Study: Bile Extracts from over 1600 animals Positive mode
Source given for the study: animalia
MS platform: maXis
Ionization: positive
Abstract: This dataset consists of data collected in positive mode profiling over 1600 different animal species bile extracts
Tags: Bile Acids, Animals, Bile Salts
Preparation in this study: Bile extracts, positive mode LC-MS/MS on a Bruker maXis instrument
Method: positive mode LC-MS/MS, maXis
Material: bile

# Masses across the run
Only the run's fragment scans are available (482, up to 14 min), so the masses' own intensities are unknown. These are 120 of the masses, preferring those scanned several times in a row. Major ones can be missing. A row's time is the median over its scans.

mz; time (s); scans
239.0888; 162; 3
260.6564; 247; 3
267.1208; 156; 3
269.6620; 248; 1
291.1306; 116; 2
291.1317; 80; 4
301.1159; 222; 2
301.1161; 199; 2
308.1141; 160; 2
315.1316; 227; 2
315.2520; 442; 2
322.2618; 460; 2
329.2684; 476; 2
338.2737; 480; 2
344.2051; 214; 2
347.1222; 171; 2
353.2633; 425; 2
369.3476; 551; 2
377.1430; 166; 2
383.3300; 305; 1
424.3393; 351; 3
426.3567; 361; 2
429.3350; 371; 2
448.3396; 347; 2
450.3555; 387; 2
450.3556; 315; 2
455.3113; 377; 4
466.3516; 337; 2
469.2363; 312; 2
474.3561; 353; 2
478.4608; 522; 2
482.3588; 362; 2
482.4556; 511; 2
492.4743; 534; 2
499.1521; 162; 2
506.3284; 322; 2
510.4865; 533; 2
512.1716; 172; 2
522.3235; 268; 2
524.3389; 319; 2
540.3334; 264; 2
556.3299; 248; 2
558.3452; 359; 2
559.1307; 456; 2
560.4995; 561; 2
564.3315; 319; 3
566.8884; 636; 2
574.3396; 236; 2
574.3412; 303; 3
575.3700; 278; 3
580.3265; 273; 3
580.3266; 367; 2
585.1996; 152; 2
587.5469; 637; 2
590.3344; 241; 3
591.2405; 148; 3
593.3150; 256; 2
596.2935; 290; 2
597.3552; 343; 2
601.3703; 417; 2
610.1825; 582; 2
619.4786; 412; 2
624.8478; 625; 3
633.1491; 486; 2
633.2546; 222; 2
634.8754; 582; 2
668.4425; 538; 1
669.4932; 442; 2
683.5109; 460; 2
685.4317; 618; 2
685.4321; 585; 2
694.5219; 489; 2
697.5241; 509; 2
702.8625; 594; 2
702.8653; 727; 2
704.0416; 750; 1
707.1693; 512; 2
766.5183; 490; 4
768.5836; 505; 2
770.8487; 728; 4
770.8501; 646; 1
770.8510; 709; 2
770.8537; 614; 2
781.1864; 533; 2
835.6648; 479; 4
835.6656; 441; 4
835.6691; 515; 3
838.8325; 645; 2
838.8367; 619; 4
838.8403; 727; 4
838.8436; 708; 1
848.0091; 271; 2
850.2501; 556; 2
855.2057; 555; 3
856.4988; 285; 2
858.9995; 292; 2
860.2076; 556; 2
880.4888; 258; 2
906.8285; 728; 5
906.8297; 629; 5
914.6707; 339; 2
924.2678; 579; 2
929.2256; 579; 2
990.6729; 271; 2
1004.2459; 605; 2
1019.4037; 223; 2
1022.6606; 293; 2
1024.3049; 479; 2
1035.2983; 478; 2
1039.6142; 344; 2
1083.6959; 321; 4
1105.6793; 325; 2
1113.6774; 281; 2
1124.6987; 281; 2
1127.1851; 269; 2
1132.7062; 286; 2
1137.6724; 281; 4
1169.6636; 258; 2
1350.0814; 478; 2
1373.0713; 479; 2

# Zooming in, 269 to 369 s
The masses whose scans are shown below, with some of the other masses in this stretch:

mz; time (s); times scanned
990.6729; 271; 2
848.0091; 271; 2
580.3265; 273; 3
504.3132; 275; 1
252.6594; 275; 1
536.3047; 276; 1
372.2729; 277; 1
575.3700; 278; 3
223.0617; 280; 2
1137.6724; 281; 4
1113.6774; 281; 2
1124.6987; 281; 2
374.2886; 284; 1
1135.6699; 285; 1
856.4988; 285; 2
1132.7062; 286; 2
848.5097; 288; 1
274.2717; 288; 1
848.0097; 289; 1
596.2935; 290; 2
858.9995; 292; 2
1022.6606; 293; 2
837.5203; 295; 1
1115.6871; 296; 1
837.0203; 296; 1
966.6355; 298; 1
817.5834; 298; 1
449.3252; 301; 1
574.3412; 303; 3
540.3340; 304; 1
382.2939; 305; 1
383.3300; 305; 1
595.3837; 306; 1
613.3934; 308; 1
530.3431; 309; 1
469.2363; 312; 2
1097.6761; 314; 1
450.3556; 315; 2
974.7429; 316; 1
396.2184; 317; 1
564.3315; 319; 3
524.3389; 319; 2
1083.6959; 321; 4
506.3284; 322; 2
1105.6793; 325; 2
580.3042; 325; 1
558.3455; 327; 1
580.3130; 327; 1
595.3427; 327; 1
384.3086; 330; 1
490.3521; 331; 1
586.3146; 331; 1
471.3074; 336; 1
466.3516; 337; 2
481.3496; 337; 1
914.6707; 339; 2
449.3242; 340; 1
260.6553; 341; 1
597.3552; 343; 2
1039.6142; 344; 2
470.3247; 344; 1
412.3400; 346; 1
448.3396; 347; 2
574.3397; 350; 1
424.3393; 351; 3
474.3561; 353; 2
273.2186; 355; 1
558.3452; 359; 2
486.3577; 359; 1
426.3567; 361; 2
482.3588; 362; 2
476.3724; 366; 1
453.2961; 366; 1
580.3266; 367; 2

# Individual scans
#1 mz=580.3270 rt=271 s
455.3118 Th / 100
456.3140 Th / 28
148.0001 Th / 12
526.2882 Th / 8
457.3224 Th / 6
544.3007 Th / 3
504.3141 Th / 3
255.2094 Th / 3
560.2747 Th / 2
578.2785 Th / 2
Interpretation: Likely formula C29H51NO7S ([M+Na]+, ion C29H51NNaO7S+). Confidence 0.84. Likely class: Steroids and steroid derivatives.
Ranked candidates for C29H51NO7S [M+Na]+: CC(CCCC(C)C1CCC2C3C(O)CC4CC(O)CCC4(C)C3CC(O)C12C)C(=O)NCCS(=O)(=O)O (6%) | CC(CCCC(C)C1C(O)CC2C3C(O)CC4CC(O)CCC4(C)C3CCC21C)C(=O)NCCS(=O)(=O)O (in silico) (4%) | CC(CCC(O)C(C)C1CCC2C3CCC4CC(O)CCC4(C)C3CC(O)C12C)C(=O)NCCS(=O)(=O)O (in silico) (3%) | other (87%)
Peak formulas, by exact mass: 148.0001 C5H3NNaO3+

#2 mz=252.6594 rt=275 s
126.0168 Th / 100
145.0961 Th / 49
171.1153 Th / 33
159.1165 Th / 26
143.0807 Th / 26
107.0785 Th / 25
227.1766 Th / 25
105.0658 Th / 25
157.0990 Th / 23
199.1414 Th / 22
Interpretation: No annotation.

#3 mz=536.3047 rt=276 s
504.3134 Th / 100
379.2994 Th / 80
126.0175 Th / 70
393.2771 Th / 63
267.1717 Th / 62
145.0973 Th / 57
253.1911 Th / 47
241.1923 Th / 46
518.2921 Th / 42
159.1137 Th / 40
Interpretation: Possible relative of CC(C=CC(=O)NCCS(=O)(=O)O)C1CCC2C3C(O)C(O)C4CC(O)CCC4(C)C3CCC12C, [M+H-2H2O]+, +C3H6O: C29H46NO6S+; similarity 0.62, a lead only. Mass differences fit H2O to 518.2921.

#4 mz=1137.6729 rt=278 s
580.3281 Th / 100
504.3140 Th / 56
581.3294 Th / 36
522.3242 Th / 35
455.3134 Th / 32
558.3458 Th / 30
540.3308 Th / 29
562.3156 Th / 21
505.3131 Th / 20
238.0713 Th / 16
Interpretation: Best ion formula, uncertain: C58H102N2NaO14S2+. Much of the strong signal is not assigned to this ion.

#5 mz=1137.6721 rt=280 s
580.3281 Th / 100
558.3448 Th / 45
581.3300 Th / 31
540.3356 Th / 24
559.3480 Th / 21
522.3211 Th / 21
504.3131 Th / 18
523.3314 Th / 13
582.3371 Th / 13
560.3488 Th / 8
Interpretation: Best ion formula, uncertain: C58H102N2NaO14S2+. Much of the strong signal is not assigned to this ion.

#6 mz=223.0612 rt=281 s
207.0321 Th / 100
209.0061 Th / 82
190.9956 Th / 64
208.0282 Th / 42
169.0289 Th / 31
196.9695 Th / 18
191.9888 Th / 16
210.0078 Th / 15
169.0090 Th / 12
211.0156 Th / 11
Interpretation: Likely siloxane background ion. This scan alone may not settle the call. Confidence 0.93.

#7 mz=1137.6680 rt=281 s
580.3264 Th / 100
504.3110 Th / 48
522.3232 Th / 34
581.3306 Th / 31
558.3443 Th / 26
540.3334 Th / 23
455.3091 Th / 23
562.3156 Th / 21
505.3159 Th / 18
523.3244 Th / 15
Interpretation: Best ion formula, uncertain: C58H102N2NaO14S2+. Much of the strong signal is not assigned to this ion.

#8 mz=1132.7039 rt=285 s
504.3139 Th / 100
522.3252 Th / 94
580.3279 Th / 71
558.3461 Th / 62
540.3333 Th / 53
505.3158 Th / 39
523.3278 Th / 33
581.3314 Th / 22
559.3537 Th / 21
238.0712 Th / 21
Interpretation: The ion is C58H106N3O14S2+. Another ion of the same compound would help confirm this. Much of the strong signal is not assigned to this ion.

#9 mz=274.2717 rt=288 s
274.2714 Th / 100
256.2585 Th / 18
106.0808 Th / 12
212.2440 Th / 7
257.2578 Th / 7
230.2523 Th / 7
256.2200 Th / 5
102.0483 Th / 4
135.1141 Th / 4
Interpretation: Best ion formula, uncertain: C16H36NO2+. This scan alone may not settle the call.

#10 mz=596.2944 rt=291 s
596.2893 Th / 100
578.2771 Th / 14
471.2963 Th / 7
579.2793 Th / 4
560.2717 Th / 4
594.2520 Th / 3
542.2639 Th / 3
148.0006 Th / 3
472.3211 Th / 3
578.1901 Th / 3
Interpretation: Mass differences fit 2 H2O to 560.2717, 3 H2O to 542.2639.

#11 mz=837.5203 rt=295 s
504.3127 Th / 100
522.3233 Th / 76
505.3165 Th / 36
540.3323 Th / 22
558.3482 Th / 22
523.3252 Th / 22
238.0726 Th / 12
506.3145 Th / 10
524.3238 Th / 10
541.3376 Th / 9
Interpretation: Best ion formula, uncertain: C48H76NaO10+. The selected precursor is its M+2 isotope peak.

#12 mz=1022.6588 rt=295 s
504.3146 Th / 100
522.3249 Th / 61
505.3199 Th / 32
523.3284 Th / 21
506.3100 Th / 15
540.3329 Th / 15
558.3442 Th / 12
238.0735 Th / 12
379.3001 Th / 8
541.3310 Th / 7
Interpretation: Best ion formula, uncertain: C56H93N3NaO12+. Another ion of the same compound would help confirm this.

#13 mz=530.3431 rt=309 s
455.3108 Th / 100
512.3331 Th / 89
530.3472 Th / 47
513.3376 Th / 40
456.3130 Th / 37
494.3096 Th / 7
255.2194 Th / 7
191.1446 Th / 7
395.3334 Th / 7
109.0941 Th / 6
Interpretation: Best ion formula, uncertain: C29H49NNaO6+. Confidence 0.81.
Peak formulas, by exact mass: 530.3472 C29H49NNaO6+ (precursor) | 512.3331 C29H47NNaO5+ | 455.3108 C27H44NaO4+ | 395.3334 C28H43O+ | 191.1446 C13H19O+

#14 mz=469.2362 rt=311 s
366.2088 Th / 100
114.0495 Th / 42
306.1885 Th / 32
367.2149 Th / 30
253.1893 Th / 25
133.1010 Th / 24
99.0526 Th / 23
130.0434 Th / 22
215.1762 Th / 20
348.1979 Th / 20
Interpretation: The ion is C26H38NaO4S+. Another ion of the same compound would help confirm this. Much of the strong signal is not assigned to this ion.

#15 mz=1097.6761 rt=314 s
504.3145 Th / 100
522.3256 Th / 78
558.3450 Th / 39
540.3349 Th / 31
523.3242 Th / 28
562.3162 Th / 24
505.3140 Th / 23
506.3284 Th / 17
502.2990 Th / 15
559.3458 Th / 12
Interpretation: Best ion formula, uncertain: C52H104N2NaO16P2+. Another ion of the same compound would help confirm this. Much of the strong signal is not assigned to this ion.

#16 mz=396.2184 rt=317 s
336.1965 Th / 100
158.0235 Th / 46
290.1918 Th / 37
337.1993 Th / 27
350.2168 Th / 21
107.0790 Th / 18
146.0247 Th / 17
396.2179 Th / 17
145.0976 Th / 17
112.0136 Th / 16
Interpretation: Mass differences fit C2H4O2 to 336.1965.

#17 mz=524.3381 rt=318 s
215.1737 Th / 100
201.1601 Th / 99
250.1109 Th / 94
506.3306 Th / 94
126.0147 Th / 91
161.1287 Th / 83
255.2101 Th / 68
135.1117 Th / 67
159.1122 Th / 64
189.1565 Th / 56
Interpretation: The ion is C29H50NO5S+.

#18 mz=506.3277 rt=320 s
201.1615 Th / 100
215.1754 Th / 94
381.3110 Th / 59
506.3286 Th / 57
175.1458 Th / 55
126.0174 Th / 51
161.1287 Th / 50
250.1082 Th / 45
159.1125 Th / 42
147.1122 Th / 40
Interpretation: Likely formula C29H51NO6S ([M+H-2H2O]+, ion C29H48NO4S+). Much of the strong signal is not assigned to this ion.

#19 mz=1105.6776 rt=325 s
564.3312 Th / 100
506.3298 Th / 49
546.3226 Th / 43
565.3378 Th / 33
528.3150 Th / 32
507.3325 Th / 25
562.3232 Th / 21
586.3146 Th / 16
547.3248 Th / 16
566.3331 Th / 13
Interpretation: Appears at about the same time as scan 18, and together they fit one molecule, C29H51NO6S, as [M+H-2H2O]+ there and [2M+Na]+ here. The ion is then C58H102N2NaO12S2+.

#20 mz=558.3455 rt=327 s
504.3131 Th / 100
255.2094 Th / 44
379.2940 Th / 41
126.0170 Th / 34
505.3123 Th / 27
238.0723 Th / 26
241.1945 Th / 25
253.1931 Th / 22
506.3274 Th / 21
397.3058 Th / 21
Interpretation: Likely formula C29H51NO7S ([M+H]+, ion C29H52NO7S+). Confidence 0.85. Likely class: Steroids and steroid derivatives.
Ranked candidates for C29H51NO7S [M+H]+: CC(CCC(O)C(C)C1CCC2C3CCC4CC(O)CCC4(C)C3CC(O)C12C)C(=O)NCCS(=O)(=O)O (in silico) (6%) | CC(CCC(O)C(C)C1CCC2C3C(O)CC4CC(O)CCC4(C)C3CCC12C)C(=O)NCCS(=O)(=O)O (in silico) (4%) | CC(CCCC(C)C1CCC2C3C(O)CC4CC(O)CCC4(C)C3CC(O)C12C)C(=O)NCCS(=O)(=O)O (3%) | other (87%)
Peak formulas, by exact mass: 504.3131 C29H46NO4S+ | 397.3058 C27H41O2+ | 255.2094 C19H27+ | 253.1931 C19H25+ | 241.1945 C18H25+ | 126.0170 C5H4NO3+

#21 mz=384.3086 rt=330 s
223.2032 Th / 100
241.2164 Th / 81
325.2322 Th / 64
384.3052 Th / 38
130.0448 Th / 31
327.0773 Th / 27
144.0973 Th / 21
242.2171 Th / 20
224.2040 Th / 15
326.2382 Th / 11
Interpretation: The ion is C22H42NO4+.

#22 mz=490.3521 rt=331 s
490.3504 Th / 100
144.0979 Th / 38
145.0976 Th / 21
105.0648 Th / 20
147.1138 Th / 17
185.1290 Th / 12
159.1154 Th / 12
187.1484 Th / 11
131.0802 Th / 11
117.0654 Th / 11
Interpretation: Low-mass fragments fit 131.0802 C5H11N2O2+, 105.0648 C3H9N2O2+.

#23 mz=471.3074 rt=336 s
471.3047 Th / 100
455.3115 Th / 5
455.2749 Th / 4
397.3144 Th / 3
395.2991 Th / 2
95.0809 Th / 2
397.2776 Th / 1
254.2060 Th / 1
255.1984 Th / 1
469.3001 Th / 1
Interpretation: The ion is C27H44NaO5+. This scan alone may not settle the call.

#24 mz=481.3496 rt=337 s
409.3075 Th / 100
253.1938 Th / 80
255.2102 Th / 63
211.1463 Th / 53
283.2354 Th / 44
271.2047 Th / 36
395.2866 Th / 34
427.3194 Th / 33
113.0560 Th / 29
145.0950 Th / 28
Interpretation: Best ion formula, uncertain: C28H49O6+. Another ion of the same compound would help confirm this. Much of the strong signal is not assigned to this ion.

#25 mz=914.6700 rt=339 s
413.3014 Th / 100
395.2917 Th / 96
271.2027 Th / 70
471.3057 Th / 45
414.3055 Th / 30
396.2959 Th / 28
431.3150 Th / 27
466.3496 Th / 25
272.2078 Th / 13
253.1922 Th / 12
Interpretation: Likely formula C27H44O5 ([2M+NH4]+, ion C54H92NO10+). Confidence 0.91. Likely class: Steroids and steroid derivatives. Another ion of the same compound would help confirm this.
Peak formulas, by exact mass: 431.3150 C27H43O4+ | 413.3014 C27H41O3+ | 395.2917 C27H39O2+ | 271.2027 C19H27O+ | 253.1922 C19H25+

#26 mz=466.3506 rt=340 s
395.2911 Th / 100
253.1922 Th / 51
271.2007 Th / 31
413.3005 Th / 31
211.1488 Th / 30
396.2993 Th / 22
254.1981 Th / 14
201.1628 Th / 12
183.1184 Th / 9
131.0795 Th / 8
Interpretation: Elutes with scan 25, and together they fit one molecule, C27H44O5, as [2M+NH4]+ there and [M+NH4]+ here. So this ion is probably C27H48NO5+.
Peak formulas, by exact mass: 413.3005 C27H41O3+ | 395.2911 C27H39O2+ | 253.1922 C19H25+ | 211.1488 C16H19+ | 201.1628 C15H21+

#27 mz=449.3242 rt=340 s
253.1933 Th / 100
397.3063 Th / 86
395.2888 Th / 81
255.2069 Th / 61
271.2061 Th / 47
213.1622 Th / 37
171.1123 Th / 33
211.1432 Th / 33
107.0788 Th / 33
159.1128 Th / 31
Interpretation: Comes out with scan 25, and the two masses fit one molecule, C27H44O5, as [2M+NH4]+ there and [M+H]+ here. The ion is then C27H45O5+.

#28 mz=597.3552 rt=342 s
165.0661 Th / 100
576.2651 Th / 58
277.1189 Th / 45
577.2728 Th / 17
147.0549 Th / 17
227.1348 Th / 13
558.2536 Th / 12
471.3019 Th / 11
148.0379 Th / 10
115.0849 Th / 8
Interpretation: Best ion formula, uncertain: C29H54N2NaO7S+. Another ion of the same compound would help confirm this. Confidence 0.64.
Peak formulas, by exact mass: 227.1348 C9H20N2NaO3+ | 147.0549 C8H7N2O+ | 115.0849 C5H11N2O+

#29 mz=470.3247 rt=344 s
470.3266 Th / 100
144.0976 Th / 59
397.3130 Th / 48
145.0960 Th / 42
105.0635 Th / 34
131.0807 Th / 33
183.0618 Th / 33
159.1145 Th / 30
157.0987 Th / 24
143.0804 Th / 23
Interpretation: Low-mass fragments fit 145.0960 C6H13N2O2+.

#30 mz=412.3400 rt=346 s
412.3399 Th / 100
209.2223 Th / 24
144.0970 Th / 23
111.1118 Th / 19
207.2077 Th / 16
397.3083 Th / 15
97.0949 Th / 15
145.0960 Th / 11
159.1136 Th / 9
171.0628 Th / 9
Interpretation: Best ion formula, uncertain: C24H46NO4+. This scan alone may not settle the call. Much of the strong signal is not assigned to this ion.

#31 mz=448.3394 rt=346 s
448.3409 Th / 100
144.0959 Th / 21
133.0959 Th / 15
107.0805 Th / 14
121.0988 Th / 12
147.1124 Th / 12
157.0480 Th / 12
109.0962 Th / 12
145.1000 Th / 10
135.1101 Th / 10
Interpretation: Best ion formula, uncertain: C27H46NO4+.

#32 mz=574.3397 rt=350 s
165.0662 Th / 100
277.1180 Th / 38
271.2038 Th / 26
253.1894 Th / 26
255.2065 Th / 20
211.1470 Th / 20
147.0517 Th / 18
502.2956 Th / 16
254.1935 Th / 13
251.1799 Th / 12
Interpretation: The ion is C29H52NO8S+. This scan alone may not settle the call.

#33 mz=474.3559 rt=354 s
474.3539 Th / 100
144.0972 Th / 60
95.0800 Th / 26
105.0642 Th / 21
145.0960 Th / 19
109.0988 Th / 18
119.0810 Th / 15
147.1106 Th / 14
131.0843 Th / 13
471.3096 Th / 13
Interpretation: Best ion formula, uncertain: C29H48NO4+. This scan alone may not settle the call. Much of the strong signal is not assigned to this ion.

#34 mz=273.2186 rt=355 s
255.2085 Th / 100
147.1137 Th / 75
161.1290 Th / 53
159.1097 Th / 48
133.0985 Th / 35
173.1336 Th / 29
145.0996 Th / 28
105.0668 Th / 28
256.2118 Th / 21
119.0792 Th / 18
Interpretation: Ranked ion formulas (unconfirmed): C14H29N2O3+, score 0.55. If right, neutral C14H28N2O3, [M+H]+. Under C14H29N2O3+: fragment formulas: 255.2085 C14H27N2O2+, 173.1336 C13H17+, 161.1290 C7H17N2O2+, 147.1137 C6H15N2O2+, 145.0996 C11H13+, 105.0668 C3H9N2O2+. Mass differences fit H2O to 255.2085.

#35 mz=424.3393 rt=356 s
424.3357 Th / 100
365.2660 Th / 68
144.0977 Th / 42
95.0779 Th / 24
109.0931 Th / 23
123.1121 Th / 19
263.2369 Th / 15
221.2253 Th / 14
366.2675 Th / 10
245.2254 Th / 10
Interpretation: Mass differences fit C3H9N to 365.2660.

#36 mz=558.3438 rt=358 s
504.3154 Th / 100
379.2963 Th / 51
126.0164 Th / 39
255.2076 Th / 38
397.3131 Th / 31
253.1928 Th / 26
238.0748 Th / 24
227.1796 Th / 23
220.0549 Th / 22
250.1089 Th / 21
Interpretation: Likely formula C29H51NO7S ([M+H]+, ion C29H52NO7S+). Confidence 0.83. Likely class: Steroids and steroid derivatives.
Ranked candidates for C29H51NO7S [M+H]+: CC(CCC(O)C(C)C1CCC2C3CCC4CC(O)CCC4(C)C3CC(O)C12C)C(=O)NCCS(=O)(=O)O (in silico) (6%) | CC(CCC(O)C(C)C1CCC2C3C(O)CC4CC(O)CCC4(C)C3CCC12C)C(=O)NCCS(=O)(=O)O (in silico) (4%) | CC(CCCC(C)C1CCC2C3C(O)CC4CC(O)CCC4(C)C3CC(O)C12C)C(=O)NCCS(=O)(=O)O (3%) | other (87%)
Peak formulas, by exact mass: 504.3154 C29H46NO4S+ | 379.2963 C27H39O+ | 253.1928 C19H25+ | 238.0748 C8H16NO5S+ | 227.1796 C17H23+

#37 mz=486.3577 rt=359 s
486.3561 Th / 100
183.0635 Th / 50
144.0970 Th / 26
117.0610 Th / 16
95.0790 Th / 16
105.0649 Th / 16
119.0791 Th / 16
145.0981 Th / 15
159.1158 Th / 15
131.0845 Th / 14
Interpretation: Low-mass fragments fit 105.0649 C3H9N2O2+.

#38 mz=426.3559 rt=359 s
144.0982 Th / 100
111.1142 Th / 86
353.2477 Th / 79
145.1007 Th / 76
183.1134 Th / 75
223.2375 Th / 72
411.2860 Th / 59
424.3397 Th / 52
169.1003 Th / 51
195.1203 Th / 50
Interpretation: Not annotated.

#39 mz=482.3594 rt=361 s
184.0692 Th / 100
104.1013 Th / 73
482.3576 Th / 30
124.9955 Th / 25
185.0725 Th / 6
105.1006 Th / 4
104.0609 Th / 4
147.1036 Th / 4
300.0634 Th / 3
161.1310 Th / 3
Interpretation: The ion is C24H53NO6P+. This scan alone may not settle the call. Much of the strong signal is not assigned to this ion.

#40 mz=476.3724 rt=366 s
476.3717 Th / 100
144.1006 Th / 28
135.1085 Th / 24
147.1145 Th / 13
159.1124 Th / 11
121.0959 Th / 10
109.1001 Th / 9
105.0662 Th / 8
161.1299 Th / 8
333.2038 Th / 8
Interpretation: Best ion formula, uncertain: C29H50NO4+.

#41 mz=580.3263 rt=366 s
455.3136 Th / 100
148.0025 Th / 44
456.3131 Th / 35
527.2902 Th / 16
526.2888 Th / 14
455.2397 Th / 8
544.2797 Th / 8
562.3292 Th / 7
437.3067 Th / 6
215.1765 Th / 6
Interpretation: Best ion formula, uncertain: C29H51NNaO7S+. Confidence 0.61. Likely class: Steroids and steroid derivatives.
Peak formulas, by exact mass: 455.2397 C22H40NaO6S+

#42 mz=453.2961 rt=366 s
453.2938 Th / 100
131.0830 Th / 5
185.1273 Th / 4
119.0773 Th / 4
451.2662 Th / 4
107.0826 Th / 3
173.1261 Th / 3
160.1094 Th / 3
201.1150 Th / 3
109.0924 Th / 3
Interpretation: The ion is C27H42NaO4+. Another ion of the same compound would help confirm this.

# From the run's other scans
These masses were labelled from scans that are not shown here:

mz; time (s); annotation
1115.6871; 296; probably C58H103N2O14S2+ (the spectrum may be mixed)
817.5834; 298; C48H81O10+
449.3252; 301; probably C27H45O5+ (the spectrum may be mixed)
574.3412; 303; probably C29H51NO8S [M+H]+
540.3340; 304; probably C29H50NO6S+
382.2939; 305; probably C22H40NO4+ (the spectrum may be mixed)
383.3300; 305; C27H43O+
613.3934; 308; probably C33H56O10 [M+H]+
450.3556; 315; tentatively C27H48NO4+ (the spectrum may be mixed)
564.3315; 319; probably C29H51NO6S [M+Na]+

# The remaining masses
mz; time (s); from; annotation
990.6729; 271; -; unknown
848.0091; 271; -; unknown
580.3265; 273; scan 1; probably C29H51NO7S [M+Na]+
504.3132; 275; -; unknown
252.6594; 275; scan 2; unknown
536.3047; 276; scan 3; unknown
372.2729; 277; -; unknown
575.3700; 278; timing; probably [M+NH4]+ of the molecule that gives 580.3265 (C29H51NO7S)
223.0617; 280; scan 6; probably a siloxane background ion
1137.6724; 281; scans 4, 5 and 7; tentatively C58H102N2NaO14S2+ (the spectrum may be mixed)
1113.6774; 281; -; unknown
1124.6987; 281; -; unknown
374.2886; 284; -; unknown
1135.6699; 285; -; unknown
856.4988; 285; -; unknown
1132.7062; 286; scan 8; probably C58H106N3O14S2+ (the spectrum may be mixed)
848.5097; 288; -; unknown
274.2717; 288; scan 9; tentatively C16H36NO2+
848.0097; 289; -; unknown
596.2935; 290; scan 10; unknown
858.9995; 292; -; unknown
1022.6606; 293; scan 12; tentatively C56H93N3NaO12+
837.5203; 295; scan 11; perhaps an isotope peak of C48H76NaO10+
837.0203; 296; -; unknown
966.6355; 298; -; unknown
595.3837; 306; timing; probably [M+H-H2O]+ of the molecule that gives 613.3934 (C33H56O10)
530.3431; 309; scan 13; tentatively C29H49NNaO6+
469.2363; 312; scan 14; probably C26H38NaO4S+ (the spectrum may be mixed)
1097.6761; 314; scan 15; tentatively C52H104N2NaO16P2+ (the spectrum may be mixed)
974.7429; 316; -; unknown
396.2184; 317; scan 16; unknown
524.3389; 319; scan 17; probably C29H50NO5S+
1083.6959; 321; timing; probably [2M+H]+ of the molecule that gives 564.3315 (C29H51NO6S)
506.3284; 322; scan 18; probably C29H51NO6S [M+H-2H2O]+ (the spectrum may be mixed)
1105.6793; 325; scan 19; tentatively C58H102N2NaO12S2+ (the spectrum may be mixed)
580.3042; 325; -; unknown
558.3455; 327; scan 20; probably C29H51NO7S [M+H]+
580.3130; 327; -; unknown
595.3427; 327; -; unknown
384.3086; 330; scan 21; probably C22H42NO4+
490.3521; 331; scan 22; unknown
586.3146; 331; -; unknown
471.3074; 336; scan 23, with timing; probably [M+Na]+ of the molecule that gives 466.3516 (C27H44O5)
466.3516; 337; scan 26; probably C27H44O5 [M+NH4]+
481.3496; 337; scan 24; tentatively C28H49O6+ (the spectrum may be mixed)
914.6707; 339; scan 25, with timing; probably [2M+NH4]+ of the molecule that gives 466.3516 (C27H44O5)
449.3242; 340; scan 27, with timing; probably [M+H]+ of the molecule that gives 466.3516 (C27H44O5)
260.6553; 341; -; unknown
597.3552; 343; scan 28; tentatively C29H54N2NaO7S+
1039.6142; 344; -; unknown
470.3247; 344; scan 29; unknown
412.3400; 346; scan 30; tentatively C24H46NO4+ (the spectrum may be mixed)
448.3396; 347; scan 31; tentatively C27H46NO4+
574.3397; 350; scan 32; probably C29H52NO8S+
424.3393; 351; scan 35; unknown
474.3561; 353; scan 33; tentatively C29H48NO4+ (the spectrum may be mixed)
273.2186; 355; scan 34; unknown
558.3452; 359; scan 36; probably C29H51NO7S [M+H]+
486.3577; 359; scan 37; unknown
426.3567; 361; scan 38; unknown
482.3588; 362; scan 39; probably C24H53NO6P+ (the spectrum may be mixed)
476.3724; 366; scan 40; tentatively C29H50NO4+
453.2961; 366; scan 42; probably C27H42NaO4+
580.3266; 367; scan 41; tentatively C29H51NNaO7S+

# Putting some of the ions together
- At 273 s, 2 masses probably come from one molecule, C29H51NO7S: 580.3265 [M+Na]+ and 575.3700 [M+NH4]+.
- At 308 s, 2 masses probably come from one molecule, C33H56O10: 613.3934 [M+H]+ and 595.3837 [M+H-H2O]+.
- At 319 s, 2 masses probably come from one molecule, C29H51NO6S: 564.3315 [M+Na]+ and 1083.6959 [2M+H]+.
- At 337 s, 4 masses probably come from one molecule, C27H44O5: 466.3516 [M+NH4]+, 449.3242 [M+H]+, 471.3074 [M+Na]+ and 914.6707 [2M+NH4]+.